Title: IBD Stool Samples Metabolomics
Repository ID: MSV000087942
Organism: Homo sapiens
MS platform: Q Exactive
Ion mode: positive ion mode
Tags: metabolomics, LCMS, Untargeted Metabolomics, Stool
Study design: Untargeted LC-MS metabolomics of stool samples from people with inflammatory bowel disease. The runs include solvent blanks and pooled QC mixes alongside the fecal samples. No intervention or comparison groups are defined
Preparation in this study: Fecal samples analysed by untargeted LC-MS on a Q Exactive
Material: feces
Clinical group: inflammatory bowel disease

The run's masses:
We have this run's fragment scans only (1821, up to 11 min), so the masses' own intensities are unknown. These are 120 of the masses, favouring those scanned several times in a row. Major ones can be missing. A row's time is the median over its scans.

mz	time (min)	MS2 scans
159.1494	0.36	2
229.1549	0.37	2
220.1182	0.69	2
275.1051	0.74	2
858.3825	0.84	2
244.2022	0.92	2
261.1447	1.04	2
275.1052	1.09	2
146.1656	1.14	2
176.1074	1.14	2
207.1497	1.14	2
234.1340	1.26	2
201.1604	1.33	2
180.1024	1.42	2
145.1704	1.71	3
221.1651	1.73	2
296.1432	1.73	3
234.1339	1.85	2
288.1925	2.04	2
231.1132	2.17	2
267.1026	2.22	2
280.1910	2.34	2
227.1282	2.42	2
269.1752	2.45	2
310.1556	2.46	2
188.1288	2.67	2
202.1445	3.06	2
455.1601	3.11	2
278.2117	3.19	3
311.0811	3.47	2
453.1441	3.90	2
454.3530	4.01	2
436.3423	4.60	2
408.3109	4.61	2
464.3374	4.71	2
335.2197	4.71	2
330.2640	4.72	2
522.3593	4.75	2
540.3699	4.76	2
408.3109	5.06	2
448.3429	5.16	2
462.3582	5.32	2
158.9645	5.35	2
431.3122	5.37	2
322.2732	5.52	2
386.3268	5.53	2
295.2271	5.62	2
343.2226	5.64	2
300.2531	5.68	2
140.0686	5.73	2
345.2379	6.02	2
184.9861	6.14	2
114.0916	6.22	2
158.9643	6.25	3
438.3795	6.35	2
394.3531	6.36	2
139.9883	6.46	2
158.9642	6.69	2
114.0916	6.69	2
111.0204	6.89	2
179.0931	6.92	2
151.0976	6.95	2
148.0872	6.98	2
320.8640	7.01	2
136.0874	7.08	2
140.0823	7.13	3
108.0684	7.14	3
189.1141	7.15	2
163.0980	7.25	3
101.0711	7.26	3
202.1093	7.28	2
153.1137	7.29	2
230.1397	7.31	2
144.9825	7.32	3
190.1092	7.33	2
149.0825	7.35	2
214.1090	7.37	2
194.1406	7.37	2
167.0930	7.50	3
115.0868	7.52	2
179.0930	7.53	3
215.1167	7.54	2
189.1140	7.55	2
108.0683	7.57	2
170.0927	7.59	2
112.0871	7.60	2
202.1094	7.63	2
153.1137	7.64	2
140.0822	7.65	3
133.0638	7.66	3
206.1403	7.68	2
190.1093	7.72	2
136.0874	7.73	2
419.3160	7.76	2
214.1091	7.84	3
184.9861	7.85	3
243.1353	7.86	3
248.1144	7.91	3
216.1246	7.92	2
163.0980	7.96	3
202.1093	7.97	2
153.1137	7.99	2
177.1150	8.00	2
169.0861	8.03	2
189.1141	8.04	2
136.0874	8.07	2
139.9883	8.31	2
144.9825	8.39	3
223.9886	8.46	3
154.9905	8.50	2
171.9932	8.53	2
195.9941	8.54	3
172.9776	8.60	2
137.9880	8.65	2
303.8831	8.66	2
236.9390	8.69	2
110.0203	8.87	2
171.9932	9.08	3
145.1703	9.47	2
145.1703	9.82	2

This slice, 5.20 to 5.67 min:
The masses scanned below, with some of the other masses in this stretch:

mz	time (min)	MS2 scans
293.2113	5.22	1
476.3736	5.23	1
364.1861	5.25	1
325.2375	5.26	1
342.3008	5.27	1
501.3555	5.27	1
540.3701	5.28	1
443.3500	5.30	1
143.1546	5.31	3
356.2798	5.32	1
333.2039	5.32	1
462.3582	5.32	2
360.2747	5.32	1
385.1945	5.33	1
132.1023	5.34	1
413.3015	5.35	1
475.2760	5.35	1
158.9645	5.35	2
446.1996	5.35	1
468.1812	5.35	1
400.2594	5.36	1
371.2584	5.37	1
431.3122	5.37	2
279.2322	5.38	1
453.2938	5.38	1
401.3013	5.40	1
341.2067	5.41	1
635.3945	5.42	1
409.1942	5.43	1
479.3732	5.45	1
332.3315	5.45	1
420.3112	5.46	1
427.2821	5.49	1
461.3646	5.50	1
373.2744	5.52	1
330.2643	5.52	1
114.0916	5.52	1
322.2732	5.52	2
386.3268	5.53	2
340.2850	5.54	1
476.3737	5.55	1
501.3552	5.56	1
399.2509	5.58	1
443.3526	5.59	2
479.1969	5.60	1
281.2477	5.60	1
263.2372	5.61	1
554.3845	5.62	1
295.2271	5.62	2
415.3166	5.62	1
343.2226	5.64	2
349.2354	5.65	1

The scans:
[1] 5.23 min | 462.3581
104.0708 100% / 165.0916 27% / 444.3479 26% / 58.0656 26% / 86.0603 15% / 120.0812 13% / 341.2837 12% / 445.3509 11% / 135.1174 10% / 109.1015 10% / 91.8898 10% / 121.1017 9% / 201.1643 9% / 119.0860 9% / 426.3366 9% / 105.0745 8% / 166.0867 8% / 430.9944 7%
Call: The ion is C28H48NO4+. Class: Steroids and steroid derivatives.
Peaks:
- m/z 58.0656 C3H8N+
- m/z 86.0603 C4H8NO+
- m/z 104.0708 C4H10NO2+
- m/z 109.1015 C8H13+
- m/z 119.0860 C9H11+
- m/z 120.0812 C8H10N+
- m/z 121.1017 C9H13+
- m/z 135.1174 C10H15+
- m/z 165.0916 C10H13O2+
- m/z 166.0867 C9H12NO2+
- m/z 201.1643 C15H21+
- m/z 341.2837 C24H37O+
- m/z 426.3366 C28H44NO2+ (loss of 2 H2O)
- m/z 444.3479 C28H46NO3+ (loss of H2O)

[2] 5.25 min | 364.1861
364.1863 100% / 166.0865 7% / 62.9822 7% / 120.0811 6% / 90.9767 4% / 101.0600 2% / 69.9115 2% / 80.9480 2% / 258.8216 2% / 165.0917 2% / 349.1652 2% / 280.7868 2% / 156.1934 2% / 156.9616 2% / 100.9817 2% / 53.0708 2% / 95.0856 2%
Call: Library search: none. Formula: undetermined. Small ions: 165.0917 C10H13O2+, 120.0811 C8H10N+, 101.0600 C5H9O2+, 95.0856 C7H11+.

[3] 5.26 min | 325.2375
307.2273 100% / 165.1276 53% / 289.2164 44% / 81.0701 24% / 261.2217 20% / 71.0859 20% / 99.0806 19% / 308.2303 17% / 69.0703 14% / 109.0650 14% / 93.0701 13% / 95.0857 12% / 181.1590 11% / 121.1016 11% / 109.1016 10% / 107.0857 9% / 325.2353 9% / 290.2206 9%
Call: The ion is C19H33O4+.
Peaks:
- m/z 69.0703 C5H9+
- m/z 71.0859 C5H11+
- m/z 81.0701 C6H9+
- m/z 93.0701 C7H9+
- m/z 95.0857 C7H11+
- m/z 99.0806 C6H11O+
- m/z 107.0857 C8H11+
- m/z 109.0650 C7H9O+
- m/z 109.1016 C8H13+
- m/z 121.1016 C9H13+
- m/z 165.1276 C11H17O+
- m/z 181.1590 C12H21O+
- m/z 261.2217 C18H29O+ (loss of CH2O2 + H2O)
- m/z 289.2164 C19H29O2+ (loss of 2 H2O)
- m/z 307.2273 C19H31O3+ (loss of H2O)
- m/z 325.2353 precursor

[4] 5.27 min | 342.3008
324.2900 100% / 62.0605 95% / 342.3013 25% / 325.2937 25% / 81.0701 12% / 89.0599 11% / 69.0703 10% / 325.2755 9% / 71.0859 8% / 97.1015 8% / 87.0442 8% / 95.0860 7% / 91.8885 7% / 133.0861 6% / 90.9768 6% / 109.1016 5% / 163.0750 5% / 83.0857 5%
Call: The ion is C20H40NO3+. Class: Organonitrogen compounds.
Peaks:
- m/z 62.0605 C2H8NO+
- m/z 69.0703 C5H9+
- m/z 71.0859 C5H11+
- m/z 81.0701 C6H9+
- m/z 83.0857 C6H11+
- m/z 87.0442 C4H7O2+
- m/z 95.0860 C7H11+
- m/z 97.1015 C7H13+
- m/z 109.1016 C8H13+
- m/z 324.2900 C20H38NO2+ (loss of H2O)
- m/z 342.3013 precursor

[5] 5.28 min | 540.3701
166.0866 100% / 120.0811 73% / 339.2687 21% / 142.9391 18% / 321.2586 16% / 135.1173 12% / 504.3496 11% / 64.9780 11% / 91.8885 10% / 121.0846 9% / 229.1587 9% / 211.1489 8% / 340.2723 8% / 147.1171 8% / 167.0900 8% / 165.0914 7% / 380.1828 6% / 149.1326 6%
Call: [M+H]+ of C33H49NO5. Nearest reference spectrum Phenylalanine conjugated chenodeoxycholic acid, CC(CCC(=O)NC(Cc1ccccc1)C(=O)O)C1CCC2C3C(O)CC4CC(O)CCC4(C)C3CCC12C; the fit is partial, so an isomer is as likely. Ambiguous: Phe-DCA (CC(CCC(=O)NC(Cc1ccccc1)C(=O)O)C1CCC2C3CCC4CC(O)CCC4(C)C3CC(O)C12C) fits too. Class: Lipids and lipid-like molecules / Steroids and steroid derivatives.
Peaks:
- m/z 120.0811 C8H10N+
- m/z 135.1173 C10H15+
- m/z 147.1171 C11H15+
- m/z 149.1326 C11H17+
- m/z 166.0866 C9H12NO2+
- m/z 211.1489 C16H19+
- m/z 229.1587 C16H21O+
- m/z 321.2586 C24H33+
- m/z 339.2687 C24H35O+
- m/z 504.3496 C33H46NO3+ (loss of 2 H2O)

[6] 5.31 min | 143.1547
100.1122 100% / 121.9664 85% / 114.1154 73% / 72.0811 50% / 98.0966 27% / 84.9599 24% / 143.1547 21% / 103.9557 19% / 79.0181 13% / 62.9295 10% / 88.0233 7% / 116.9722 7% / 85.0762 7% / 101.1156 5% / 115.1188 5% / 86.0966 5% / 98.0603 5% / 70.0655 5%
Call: The ion is C8H19N2+.
Peaks:
- m/z 70.0655 C4H8N+ (loss of C4H11N)
- m/z 72.0811 C4H10N+ (loss of C4H9N)
- m/z 85.0762 C4H9N2+ (loss of C4H10)
- m/z 86.0966 C5H12N+ (loss of C3H7N)
- m/z 98.0966 C6H12N+ (loss of C2H7N)
- m/z 100.1122 C6H14N+ (loss of C2H5N)
- m/z 143.1547 precursor

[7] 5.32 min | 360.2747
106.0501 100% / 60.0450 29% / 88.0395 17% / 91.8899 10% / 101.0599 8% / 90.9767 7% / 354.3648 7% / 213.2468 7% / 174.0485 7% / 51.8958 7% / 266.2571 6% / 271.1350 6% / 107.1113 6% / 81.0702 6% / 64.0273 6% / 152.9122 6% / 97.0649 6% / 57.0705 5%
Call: C19H38NO5+; most likely C19H37NO5 as [M+H]+. No structure assigned. Class: Carboxylic acids and derivatives.
Peaks:
- m/z 57.0705 C4H9+
- m/z 60.0450 C2H6NO+
- m/z 81.0702 C6H9+
- m/z 88.0395 C3H6NO2+
- m/z 97.0649 C6H9O+
- m/z 101.0599 C5H9O2+
- m/z 106.0501 C3H8NO3+

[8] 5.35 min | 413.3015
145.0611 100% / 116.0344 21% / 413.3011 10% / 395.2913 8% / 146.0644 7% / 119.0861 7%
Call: Ion formula probably C22H41N2O5+. Another ion of the same compound would help confirm this.
Peaks:
- m/z 116.0344 C4H6NO3+
- m/z 119.0861 C9H11+
- m/z 145.0611 C5H9N2O3+
- m/z 395.2913 C22H39N2O4+ (loss of H2O)
- m/z 413.3011 precursor

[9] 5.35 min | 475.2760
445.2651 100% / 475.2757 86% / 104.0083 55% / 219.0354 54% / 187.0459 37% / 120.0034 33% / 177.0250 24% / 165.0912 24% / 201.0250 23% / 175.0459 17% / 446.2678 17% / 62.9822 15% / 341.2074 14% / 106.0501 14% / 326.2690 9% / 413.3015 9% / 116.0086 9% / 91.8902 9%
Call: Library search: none. Formula: undetermined. Losses from the precursor: CH2O to 445.2651. Small ions: 106.0501 C3H8NO3+.

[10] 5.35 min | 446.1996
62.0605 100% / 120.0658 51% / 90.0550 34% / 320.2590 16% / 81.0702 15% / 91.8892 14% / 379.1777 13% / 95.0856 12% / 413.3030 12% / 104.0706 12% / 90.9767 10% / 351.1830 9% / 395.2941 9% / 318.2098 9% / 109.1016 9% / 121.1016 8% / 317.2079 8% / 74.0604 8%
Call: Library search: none. Formula: undetermined. Small ions: 121.1016 C9H13+, 120.0658 C4H10NO3+, 109.1016 C8H13+, 104.0706 C4H10NO2+, 95.0856 C7H11+, 90.0550 C3H8NO2+, 81.0702 C6H9+, 74.0604 C3H8NO+, 62.0605 C2H8NO+.

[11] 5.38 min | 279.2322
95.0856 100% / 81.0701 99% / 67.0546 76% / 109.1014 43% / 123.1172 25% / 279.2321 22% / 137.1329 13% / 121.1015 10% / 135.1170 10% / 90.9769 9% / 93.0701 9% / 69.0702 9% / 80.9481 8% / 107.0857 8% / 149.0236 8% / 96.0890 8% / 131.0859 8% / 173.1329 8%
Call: The ion is C18H31O2+. Class: Fatty Acyls.
Peaks:
- m/z 67.0546 C5H7+
- m/z 69.0702 C5H9+
- m/z 81.0701 C6H9+
- m/z 93.0701 C7H9+
- m/z 95.0856 C7H11+
- m/z 107.0857 C8H11+
- m/z 109.1014 C8H13+
- m/z 121.1015 C9H13+
- m/z 123.1172 C9H15+
- m/z 131.0859 C10H11+
- m/z 135.1170 C10H15+
- m/z 137.1329 C10H17+
- m/z 279.2321 precursor

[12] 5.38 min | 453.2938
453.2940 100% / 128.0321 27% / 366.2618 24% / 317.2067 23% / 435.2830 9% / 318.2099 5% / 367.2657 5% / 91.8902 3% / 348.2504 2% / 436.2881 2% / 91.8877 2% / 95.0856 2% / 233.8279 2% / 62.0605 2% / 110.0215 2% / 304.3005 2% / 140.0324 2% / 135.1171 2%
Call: C22H42N2NaO6+; most likely C22H42N2O6 as [M+Na]+. No structure assigned. Class: Carboxylic acids and derivatives.
Peaks:
- m/z 62.0605 C2H8NO+
- m/z 95.0856 C7H11+
- m/z 110.0215 C3H5NNaO2+
- m/z 128.0321 C3H7NNaO3+
- m/z 135.1171 C10H15+
- m/z 140.0324 C4H7NNaO3+
- m/z 304.3005 C21H38N+
- m/z 366.2618 C19H37NNaO4+ (loss of C3H5NO2)
- m/z 435.2830 C22H40N2NaO5+ (loss of H2O)
- m/z 453.2940 precursor

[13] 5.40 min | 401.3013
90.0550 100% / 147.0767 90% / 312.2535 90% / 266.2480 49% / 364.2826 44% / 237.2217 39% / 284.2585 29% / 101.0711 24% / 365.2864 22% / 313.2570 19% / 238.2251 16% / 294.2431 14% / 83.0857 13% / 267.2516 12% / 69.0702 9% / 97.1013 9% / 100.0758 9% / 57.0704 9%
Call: C21H41N2O5+; most likely C21H40N2O5 as [M+H]+. No structure assigned. Class: Carboxylic acids and derivatives.
Peaks:
- m/z 57.0704 C4H9+
- m/z 69.0702 C5H9+
- m/z 83.0857 C6H11+
- m/z 90.0550 C3H8NO2+
- m/z 97.1013 C7H13+
- m/z 100.0758 C5H10NO+
- m/z 101.0711 C4H9N2O+
- m/z 147.0767 C5H11N2O3+
- m/z 237.2217 C16H29O+
- m/z 266.2480 C17H32NO+
- m/z 284.2585 C17H34NO2+
- m/z 294.2431 C18H32NO2+
- m/z 312.2535 C18H34NO3+ (loss of C3H7NO2)
Chance of each structure for C21H40N2O5 [M+H]+:
- CCCCCCCCCCCCCC(O)CC(=O)NCC(=O)NC(C)C(=O)O (in silico): 14%
- not listed: 86%

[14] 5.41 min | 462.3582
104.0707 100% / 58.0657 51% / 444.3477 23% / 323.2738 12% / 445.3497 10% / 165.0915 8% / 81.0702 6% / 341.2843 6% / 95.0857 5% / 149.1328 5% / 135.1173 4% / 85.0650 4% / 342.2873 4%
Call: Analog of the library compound (CCC(C)C(NC(=O)CCC(C)C1CCC2C3CCC4CC(O)CCC4(C)C3CCC12C)C(=O)O); mass difference -28.0313, -C2H4. Likely C28H47NO4, observed as [M+H]+. The link is tentative.
Peaks:
- m/z 58.0657 C3H8N+
- m/z 81.0702 C6H9+
- m/z 85.0650 C5H9O+
- m/z 95.0857 C7H11+
- m/z 104.0707 C4H10NO2+
- m/z 135.1173 C10H15+
- m/z 149.1328 C11H17+
- m/z 341.2843 C24H37O+
- m/z 444.3477 C28H46NO3+ (loss of H2O)

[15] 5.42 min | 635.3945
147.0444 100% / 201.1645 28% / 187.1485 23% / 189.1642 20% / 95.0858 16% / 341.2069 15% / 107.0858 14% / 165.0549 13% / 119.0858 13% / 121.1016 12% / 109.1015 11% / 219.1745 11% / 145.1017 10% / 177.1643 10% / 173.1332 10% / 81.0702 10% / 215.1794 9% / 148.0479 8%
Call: C39H55O7+; most likely C39H54O7 as [M+H]+. No structure assigned.
Peaks:
- m/z 81.0702 C6H9+
- m/z 95.0858 C7H11+
- m/z 107.0858 C8H11+
- m/z 109.1015 C8H13+
- m/z 119.0858 C9H11+
- m/z 121.1016 C9H13+
- m/z 145.1017 C11H13+
- m/z 147.0444 C9H7O2+
- m/z 165.0549 C9H9O3+
- m/z 173.1332 C13H17+
- m/z 177.1643 C13H21+
- m/z 187.1485 C14H19+
- m/z 189.1642 C14H21+
- m/z 201.1645 C15H21+
- m/z 215.1794 C16H23+
- m/z 219.1745 C15H23O+
Chance of each structure for C39H54O7 [M+H]+:
- 3-O-trans-p-coumaroyltormentic acid, CC1CCC2(C(=O)O)CCC3(C)C(=CCC4C5(C)CC(O)C(OC(=O)C=Cc6ccc(O)cc6)C(C)(C)C5CCC43C)C2C1(C)O: 17%
- 3-O-Coumaroylarjunolic acid, CC1(C)CCC2(C(=O)O)CCC3(C)C(=CCC4C5(C)CC(O)C(OC(=O)C=Cc6ccc(O)cc6)C(C)(CO)C5CCC43C)C2C1: 4%
- CC1(C)CCC2(C(=O)O)CCC3(C)C(=CCC4C5(C)CC(O)C(O)C(C)(COC(=O)C=Cc6ccc(O)cc6)C5CCC43C)C2C1: 4%
- 3-O-Coumaroylasiatic acid, CC1CCC2(C(=O)O)CCC3(C)C(=CCC4C5(C)CC(O)C(OC(=O)C=Cc6ccc(O)cc6)C(C)(CO)C5CCC43C)C2C1C: 3%
- not listed: 72%

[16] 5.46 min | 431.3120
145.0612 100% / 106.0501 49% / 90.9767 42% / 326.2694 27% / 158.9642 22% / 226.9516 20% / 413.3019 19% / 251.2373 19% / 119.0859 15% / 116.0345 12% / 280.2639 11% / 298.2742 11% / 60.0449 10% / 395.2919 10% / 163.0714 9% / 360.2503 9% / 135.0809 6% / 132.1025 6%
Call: Elutes with scan 12, and the two masses fit one molecule, C22H42N2O6, as [M+Na]+ there and [M+H]+ here. That would make the ion C22H43N2O6+.
Peaks:
- m/z 60.0449 C2H6NO+
- m/z 106.0501 C3H8NO3+
- m/z 116.0345 C4H6NO3+
- m/z 119.0859 C9H11+
- m/z 132.1025 C6H14NO2+
- m/z 135.0809 C9H11O+
- m/z 145.0612 C5H9N2O3+
- m/z 163.0714 C5H11N2O4+
- m/z 251.2373 C17H31O+
- m/z 280.2639 C18H34NO+
- m/z 298.2742 C18H36NO2+
- m/z 326.2694 C19H36NO3+
- m/z 395.2919 C22H39N2O4+ (loss of 2 H2O)
- m/z 413.3019 C22H41N2O5+ (loss of H2O)

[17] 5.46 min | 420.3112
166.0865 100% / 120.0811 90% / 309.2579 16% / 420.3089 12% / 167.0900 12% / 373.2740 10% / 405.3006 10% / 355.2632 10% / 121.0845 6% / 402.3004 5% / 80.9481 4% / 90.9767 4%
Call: C25H42NO4+; most likely C25H41NO4 as [M+H]+. No structure assigned. Class: Carboxylic acids and derivatives.
Peaks:
- m/z 120.0811 C8H10N+
- m/z 166.0865 C9H12NO2+
- m/z 309.2579 C23H33+
- m/z 355.2632 C24H35O2+
- m/z 373.2740 C24H37O3+ (loss of CH5NO)
- m/z 402.3004 C25H40NO3+ (loss of H2O)
- m/z 420.3089 precursor
Chance of each structure for C25H41NO4 [M+H]+:
- O=C(CCCCCCCCCCCCCCCO)NC(Cc1ccccc1)C(=O)O (in silico): 9%
- 3-hydroxyhexadecanoyl phenylalanine, CCCCCCCCCCCCCC(O)CC(=O)NC(Cc1ccccc1)C(=O)O (in silico): 4%
- CCCCCCCC(O)CCCCCCCC(=O)NC(Cc1ccccc1)C(=O)O (in silico): 4%
- not listed: 83%

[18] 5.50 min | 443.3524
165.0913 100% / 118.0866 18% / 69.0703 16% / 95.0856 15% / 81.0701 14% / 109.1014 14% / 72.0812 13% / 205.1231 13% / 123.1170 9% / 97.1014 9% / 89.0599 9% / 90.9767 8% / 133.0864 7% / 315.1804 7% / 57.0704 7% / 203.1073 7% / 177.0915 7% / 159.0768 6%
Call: The ion is C29H47O3+.
Peaks:
- m/z 57.0704 C4H9+
- m/z 69.0703 C5H9+
- m/z 81.0701 C6H9+
- m/z 95.0856 C7H11+
- m/z 97.1014 C7H13+
- m/z 109.1014 C8H13+
- m/z 123.1170 C9H15+
- m/z 165.0913 C10H13O2+
- m/z 177.0915 C11H13O2+
- m/z 203.1073 C13H15O2+
- m/z 205.1231 C13H17O2+
Chance of each structure for C29H46O3 [M+H]+:
- CC(C)=CCCC(C)=CCCC(C)=CCCC(C)(O)CCc1c(C)c(O)c(C)c(C)c1O: 20%
- CCC(C)=CCCC(C)=CCCC(C)=CCC(C)(O)CCc1c(C)c(O)c(C)c(C)c1O: 5%
- not listed: 75%

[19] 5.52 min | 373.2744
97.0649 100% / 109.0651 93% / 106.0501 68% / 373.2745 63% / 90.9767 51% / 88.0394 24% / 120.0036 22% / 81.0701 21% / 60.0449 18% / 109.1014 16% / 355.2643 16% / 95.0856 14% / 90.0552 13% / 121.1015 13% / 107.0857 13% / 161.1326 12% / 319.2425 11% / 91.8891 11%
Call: The ion is C24H37O3+.
Peaks:
- m/z 81.0701 C6H9+
- m/z 95.0856 C7H11+
- m/z 97.0649 C6H9O+
- m/z 107.0857 C8H11+
- m/z 109.0651 C7H9O+
- m/z 109.1014 C8H13+
- m/z 121.1015 C9H13+
- m/z 161.1326 C12H17+
- m/z 319.2425 C24H31+ (loss of 3 H2O)
- m/z 355.2643 C24H35O2+ (loss of H2O)
- m/z 373.2745 precursor
Chance of each structure for C24H36O3 [M+H]+:
- CC(=O)OCC(C)C1CCC2C3CCC4=CC(=O)CCC4(C)C3CCC12C: 10%
- CCC1CCC2C3C(C)CC4=CC(=O)CCC4(C)C3C(OC(C)=O)CC12C: 6%
- CCC(OC(C)=O)C1CCC2C3CCC4=CC(=O)CCC4(C)C3CCC12C: 4%
- CC(C)(C)C(=O)OC1CCC2C3CCC4=CC(=O)CCC4(C)C3CCC12C: 4%
- not listed: 76%

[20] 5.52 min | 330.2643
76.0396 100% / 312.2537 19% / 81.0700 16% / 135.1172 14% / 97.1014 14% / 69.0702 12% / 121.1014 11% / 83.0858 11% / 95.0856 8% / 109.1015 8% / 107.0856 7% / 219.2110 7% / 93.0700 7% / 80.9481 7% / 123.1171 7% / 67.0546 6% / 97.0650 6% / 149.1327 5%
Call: C18H35NO4, seen as [M+H]+. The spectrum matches 3-hydroxyhexadecanoyl glycine, CCCCCCCCCCCCCC(O)CC(=O)NCC(=O)O (MSI level 2). Chain, branch and double-bond positions are not determined.
Peaks:
- m/z 67.0546 C5H7+
- m/z 69.0702 C5H9+
- m/z 76.0396 C2H6NO2+
- m/z 81.0700 C6H9+
- m/z 83.0858 C6H11+
- m/z 93.0700 C7H9+
- m/z 95.0856 C7H11+
- m/z 97.0650 C6H9O+
- m/z 97.1014 C7H13+
- m/z 107.0856 C8H11+
- m/z 109.1015 C8H13+
- m/z 121.1014 C9H13+
- m/z 123.1171 C9H15+
- m/z 135.1172 C10H15+
- m/z 149.1327 C11H17+
- m/z 219.2110 C16H27+
- m/z 312.2537 C18H34NO3+ (loss of H2O)

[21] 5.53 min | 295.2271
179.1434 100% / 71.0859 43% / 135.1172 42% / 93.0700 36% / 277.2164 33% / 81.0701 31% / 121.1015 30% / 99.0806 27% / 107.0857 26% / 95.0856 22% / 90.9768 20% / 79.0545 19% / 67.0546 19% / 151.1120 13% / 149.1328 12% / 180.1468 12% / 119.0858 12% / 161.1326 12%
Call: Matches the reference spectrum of FA 18:3;O: C18H30O3, ion [M+H]+.
Peaks:
- m/z 67.0546 C5H7+
- m/z 71.0859 C5H11+
- m/z 79.0545 C6H7+
- m/z 81.0701 C6H9+
- m/z 93.0700 C7H9+
- m/z 95.0856 C7H11+
- m/z 99.0806 C6H11O+
- m/z 107.0857 C8H11+
- m/z 119.0858 C9H11+
- m/z 121.1015 C9H13+
- m/z 135.1172 C10H15+
- m/z 149.1328 C11H17+
- m/z 151.1120 C10H15O+
- m/z 161.1326 C12H17+
- m/z 179.1434 C12H19O+
- m/z 277.2164 C18H29O2+ (loss of H2O)

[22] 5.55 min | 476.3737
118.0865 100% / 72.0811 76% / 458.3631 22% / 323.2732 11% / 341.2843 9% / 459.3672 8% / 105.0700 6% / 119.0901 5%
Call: Level 2: C29H49NO4 | [M+H]+ | CC(C)C(NC(=O)CCC(C)C1CCC2C3CCC4CC(O)CCC4(C)C3CCC12C)C(=O)O.
Peaks:
- m/z 72.0811 C4H10N+ valine immonium
- m/z 105.0700 C8H9+
- m/z 118.0865 C5H12NO2+ (piece *NC(C(=O)O)C(C)C)
- m/z 341.2843 C24H37O+
- m/z 458.3631 C29H48NO3+ (loss of H2O)

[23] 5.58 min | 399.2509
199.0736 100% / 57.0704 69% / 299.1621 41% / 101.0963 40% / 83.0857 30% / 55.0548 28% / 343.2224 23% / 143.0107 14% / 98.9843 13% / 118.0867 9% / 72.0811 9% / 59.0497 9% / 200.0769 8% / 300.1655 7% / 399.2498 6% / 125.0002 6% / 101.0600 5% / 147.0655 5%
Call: Tri(butoxyethyl)phosphate, CCCCOCCOP(=O)(OCCOCCCC)OCCOCCCC; C18H39O7P, [M+H]+. No standard was run. Class: Organic phosphoric acids and derivatives.
Peaks:
- m/z 55.0548 C4H7+
- m/z 57.0704 C4H9+ (piece *CCCC)
- m/z 59.0497 C3H7O+
- m/z 83.0857 C6H11+
- m/z 98.9843 H4O4P+
- m/z 101.0600 C5H9O2+
- m/z 101.0963 C6H13O+ (piece *CCOCCCC)
- m/z 125.0002 C2H6O4P+
- m/z 143.0107 C2H8O5P+
- m/z 147.0655 C6H11O4+
- m/z 199.0736 C6H16O5P+
- m/z 299.1621 C12H28O6P+ (piece *OP(=O)(OCCOCCCC)OCCOCCCC)
- m/z 399.2498 precursor
Chance of each structure for C18H39O7P [M+H]+:
- Tri(butoxyethyl)phosphate, CCCCOCCOP(=O)(OCCOCCCC)OCCOCCCC: 94%
- not listed: 6%

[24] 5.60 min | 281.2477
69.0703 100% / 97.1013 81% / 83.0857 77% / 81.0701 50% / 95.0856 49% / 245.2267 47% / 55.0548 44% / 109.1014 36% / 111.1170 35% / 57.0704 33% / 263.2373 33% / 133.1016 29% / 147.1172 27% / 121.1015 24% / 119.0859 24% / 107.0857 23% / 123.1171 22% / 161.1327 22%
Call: The ion is C18H33O2+. Class: Fatty Acyls.
Peaks:
- m/z 55.0548 C4H7+
- m/z 57.0704 C4H9+
- m/z 69.0703 C5H9+
- m/z 81.0701 C6H9+
- m/z 83.0857 C6H11+
- m/z 95.0856 C7H11+
- m/z 97.1013 C7H13+
- m/z 107.0857 C8H11+
- m/z 109.1014 C8H13+
- m/z 111.1170 C8H15+
- m/z 119.0859 C9H11+
- m/z 121.1015 C9H13+
- m/z 123.1171 C9H15+
- m/z 133.1016 C10H13+
- m/z 147.1172 C11H15+
- m/z 245.2267 C18H29+ (loss of 2 H2O)
- m/z 263.2373 C18H31O+ (loss of H2O)

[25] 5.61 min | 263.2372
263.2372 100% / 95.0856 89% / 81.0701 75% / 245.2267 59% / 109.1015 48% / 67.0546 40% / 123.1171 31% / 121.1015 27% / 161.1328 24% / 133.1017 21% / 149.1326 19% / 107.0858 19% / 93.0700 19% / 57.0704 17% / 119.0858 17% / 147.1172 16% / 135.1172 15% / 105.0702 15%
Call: The ion is C18H31O+.
Peaks:
- m/z 57.0704 C4H9+
- m/z 67.0546 C5H7+
- m/z 81.0701 C6H9+
- m/z 93.0700 C7H9+
- m/z 95.0856 C7H11+
- m/z 105.0702 C8H9+
- m/z 107.0858 C8H11+
- m/z 109.1015 C8H13+
- m/z 119.0858 C9H11+
- m/z 121.1015 C9H13+
- m/z 123.1171 C9H15+
- m/z 133.1017 C10H13+
- m/z 135.1172 C10H15+
- m/z 147.1172 C11H15+
- m/z 149.1326 C11H17+
- m/z 161.1328 C12H17+
- m/z 245.2267 C18H29+ (loss of H2O)
- m/z 263.2372 precursor

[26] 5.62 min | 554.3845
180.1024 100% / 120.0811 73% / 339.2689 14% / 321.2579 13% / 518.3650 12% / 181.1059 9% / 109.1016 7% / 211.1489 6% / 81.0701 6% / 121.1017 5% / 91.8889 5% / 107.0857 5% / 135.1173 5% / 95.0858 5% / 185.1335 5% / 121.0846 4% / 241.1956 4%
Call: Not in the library, but it fragments like Phenylalanine conjugated chenodeoxycholic acid (CC(CCC(=O)NC(Cc1ccccc1)C(=O)O)C1CCC2C3C(O)CC4CC(O)CCC4(C)C3CCC12C) offset by +14.0157 = +CH2. Formula C34H51NO5, [M+H]+. Reads as one more CH2 (methylated form or homolog). The scaffold is a hypothesis.
Peaks:
- m/z 81.0701 C6H9+
- m/z 95.0858 C7H11+
- m/z 107.0857 C8H11+
- m/z 109.1016 C8H13+
- m/z 120.0811 C8H10N+
- m/z 121.1017 C9H13+
- m/z 135.1173 C10H15+
- m/z 180.1024 C10H14NO2+
- m/z 185.1335 C14H17+
- m/z 211.1489 C16H19+
- m/z 241.1956 C18H25+
- m/z 321.2579 C24H33+
- m/z 339.2689 C24H35O+
- m/z 518.3650 C34H48NO3+ (loss of 2 H2O)

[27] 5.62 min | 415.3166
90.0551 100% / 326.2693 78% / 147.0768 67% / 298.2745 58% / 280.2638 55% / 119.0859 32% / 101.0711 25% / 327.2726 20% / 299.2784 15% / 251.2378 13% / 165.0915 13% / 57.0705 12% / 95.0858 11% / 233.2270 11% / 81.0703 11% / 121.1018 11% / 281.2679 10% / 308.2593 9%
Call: C22H43N2O5+; most likely C22H42N2O5 as [M+H]+. No structure assigned.
Peaks:
- m/z 57.0705 C4H9+
- m/z 81.0703 C6H9+
- m/z 90.0551 C3H8NO2+
- m/z 95.0858 C7H11+
- m/z 101.0711 C4H9N2O+
- m/z 119.0859 C9H11+
- m/z 121.1018 C9H13+
- m/z 147.0768 C5H11N2O3+
- m/z 165.0915 C10H13O2+
- m/z 233.2270 C17H29+
- m/z 251.2378 C17H31O+
- m/z 280.2638 C18H34NO+
- m/z 298.2745 C18H36NO2+
- m/z 308.2593 C19H34NO2+
- m/z 326.2693 C19H36NO3+ (loss of C3H7NO2)

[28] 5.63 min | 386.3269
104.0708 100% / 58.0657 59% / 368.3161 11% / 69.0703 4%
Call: The ion is C22H44NO4+. Class: Carboxylic acids and derivatives.
Peaks:
- m/z 58.0657 C3H8N+
- m/z 69.0703 C5H9+
- m/z 104.0708 C4H10NO2+
- m/z 368.3161 C22H42NO3+ (loss of H2O)

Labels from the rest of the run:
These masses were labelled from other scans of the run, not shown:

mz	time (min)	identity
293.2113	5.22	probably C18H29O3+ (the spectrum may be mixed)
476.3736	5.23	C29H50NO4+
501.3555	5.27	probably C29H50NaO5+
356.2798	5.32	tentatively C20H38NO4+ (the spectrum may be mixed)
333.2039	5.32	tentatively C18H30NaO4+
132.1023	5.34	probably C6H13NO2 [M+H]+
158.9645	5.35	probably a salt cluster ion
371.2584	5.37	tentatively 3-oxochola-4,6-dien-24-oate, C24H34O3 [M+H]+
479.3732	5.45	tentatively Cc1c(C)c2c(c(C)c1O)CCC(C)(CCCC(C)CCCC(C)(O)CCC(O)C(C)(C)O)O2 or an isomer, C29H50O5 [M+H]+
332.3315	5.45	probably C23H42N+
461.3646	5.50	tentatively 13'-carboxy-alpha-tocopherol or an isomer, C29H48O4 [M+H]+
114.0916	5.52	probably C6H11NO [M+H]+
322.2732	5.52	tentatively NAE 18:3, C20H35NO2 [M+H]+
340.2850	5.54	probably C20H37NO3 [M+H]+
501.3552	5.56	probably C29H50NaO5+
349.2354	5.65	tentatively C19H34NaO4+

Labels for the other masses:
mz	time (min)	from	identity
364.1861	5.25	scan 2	unassigned
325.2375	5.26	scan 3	C19H33O4+
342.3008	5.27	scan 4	C20H40NO3+
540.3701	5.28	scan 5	tentatively Phenylalanine conjugated chenodeoxycholic acid or an isomer, C33H49NO5 [M+H]+
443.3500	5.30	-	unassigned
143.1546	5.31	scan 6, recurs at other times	C8H19N2+ (perhaps background, or a peak's tail)
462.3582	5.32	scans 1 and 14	probably C28H47NO4 [M+H]+
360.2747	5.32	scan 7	probably C19H37NO5 [M+H]+
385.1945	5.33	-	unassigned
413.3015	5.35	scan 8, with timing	probably [M+H-H2O]+ of the molecule that gives 431.3122 (C22H42N2O6)
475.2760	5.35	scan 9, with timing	probably [M+2Na-H]+ of the molecule that gives 431.3122 (C22H42N2O6)
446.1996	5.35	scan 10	unassigned
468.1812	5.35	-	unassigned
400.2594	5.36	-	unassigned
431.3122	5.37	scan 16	probably C22H42N2O6 [M+H]+
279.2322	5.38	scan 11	C18H31O2+
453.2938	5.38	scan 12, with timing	probably [M+Na]+ of the molecule that gives 431.3122 (C22H42N2O6)
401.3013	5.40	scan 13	probably C21H40N2O5 [M+H]+
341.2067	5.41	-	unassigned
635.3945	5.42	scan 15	probably C39H54O7 [M+H]+
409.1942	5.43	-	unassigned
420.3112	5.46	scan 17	probably C25H41NO4 [M+H]+
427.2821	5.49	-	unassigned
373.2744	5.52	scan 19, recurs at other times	C24H37O3+ (perhaps background, or a peak's tail)
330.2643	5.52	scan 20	putatively 3-hydroxyhexadecanoyl glycine or an isomer, C18H35NO4 [M+H]+
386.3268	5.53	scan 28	C22H44NO4+
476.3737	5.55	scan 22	putatively CC(C)C(NC(=O)CCC(C)C1CCC2C3CCC4CC(O)CCC4(C)C3CCC12C)C(=O)O, C29H49NO4 [M+H]+
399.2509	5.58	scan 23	Tri(butoxyethyl)phosphate, C18H39O7P [M+H]+, usually a lab contaminant
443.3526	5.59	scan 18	C29H47O3+
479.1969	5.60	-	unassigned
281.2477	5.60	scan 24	C18H33O2+
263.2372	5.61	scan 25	C18H31O+
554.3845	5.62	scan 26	probably C34H51NO5 [M+H]+
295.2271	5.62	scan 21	putatively FA 18:3;O, C18H30O3 [M+H]+
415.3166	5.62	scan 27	probably C22H42N2O5 [M+H]+
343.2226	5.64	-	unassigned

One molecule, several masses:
- At 5.37 min, 4 masses probably come from one molecule, C22H42N2O6: 431.3122 [M+H]+, 453.2938 [M+Na]+, 413.3015 [M+H-H2O]+ and 475.2760 [M+2Na-H]+.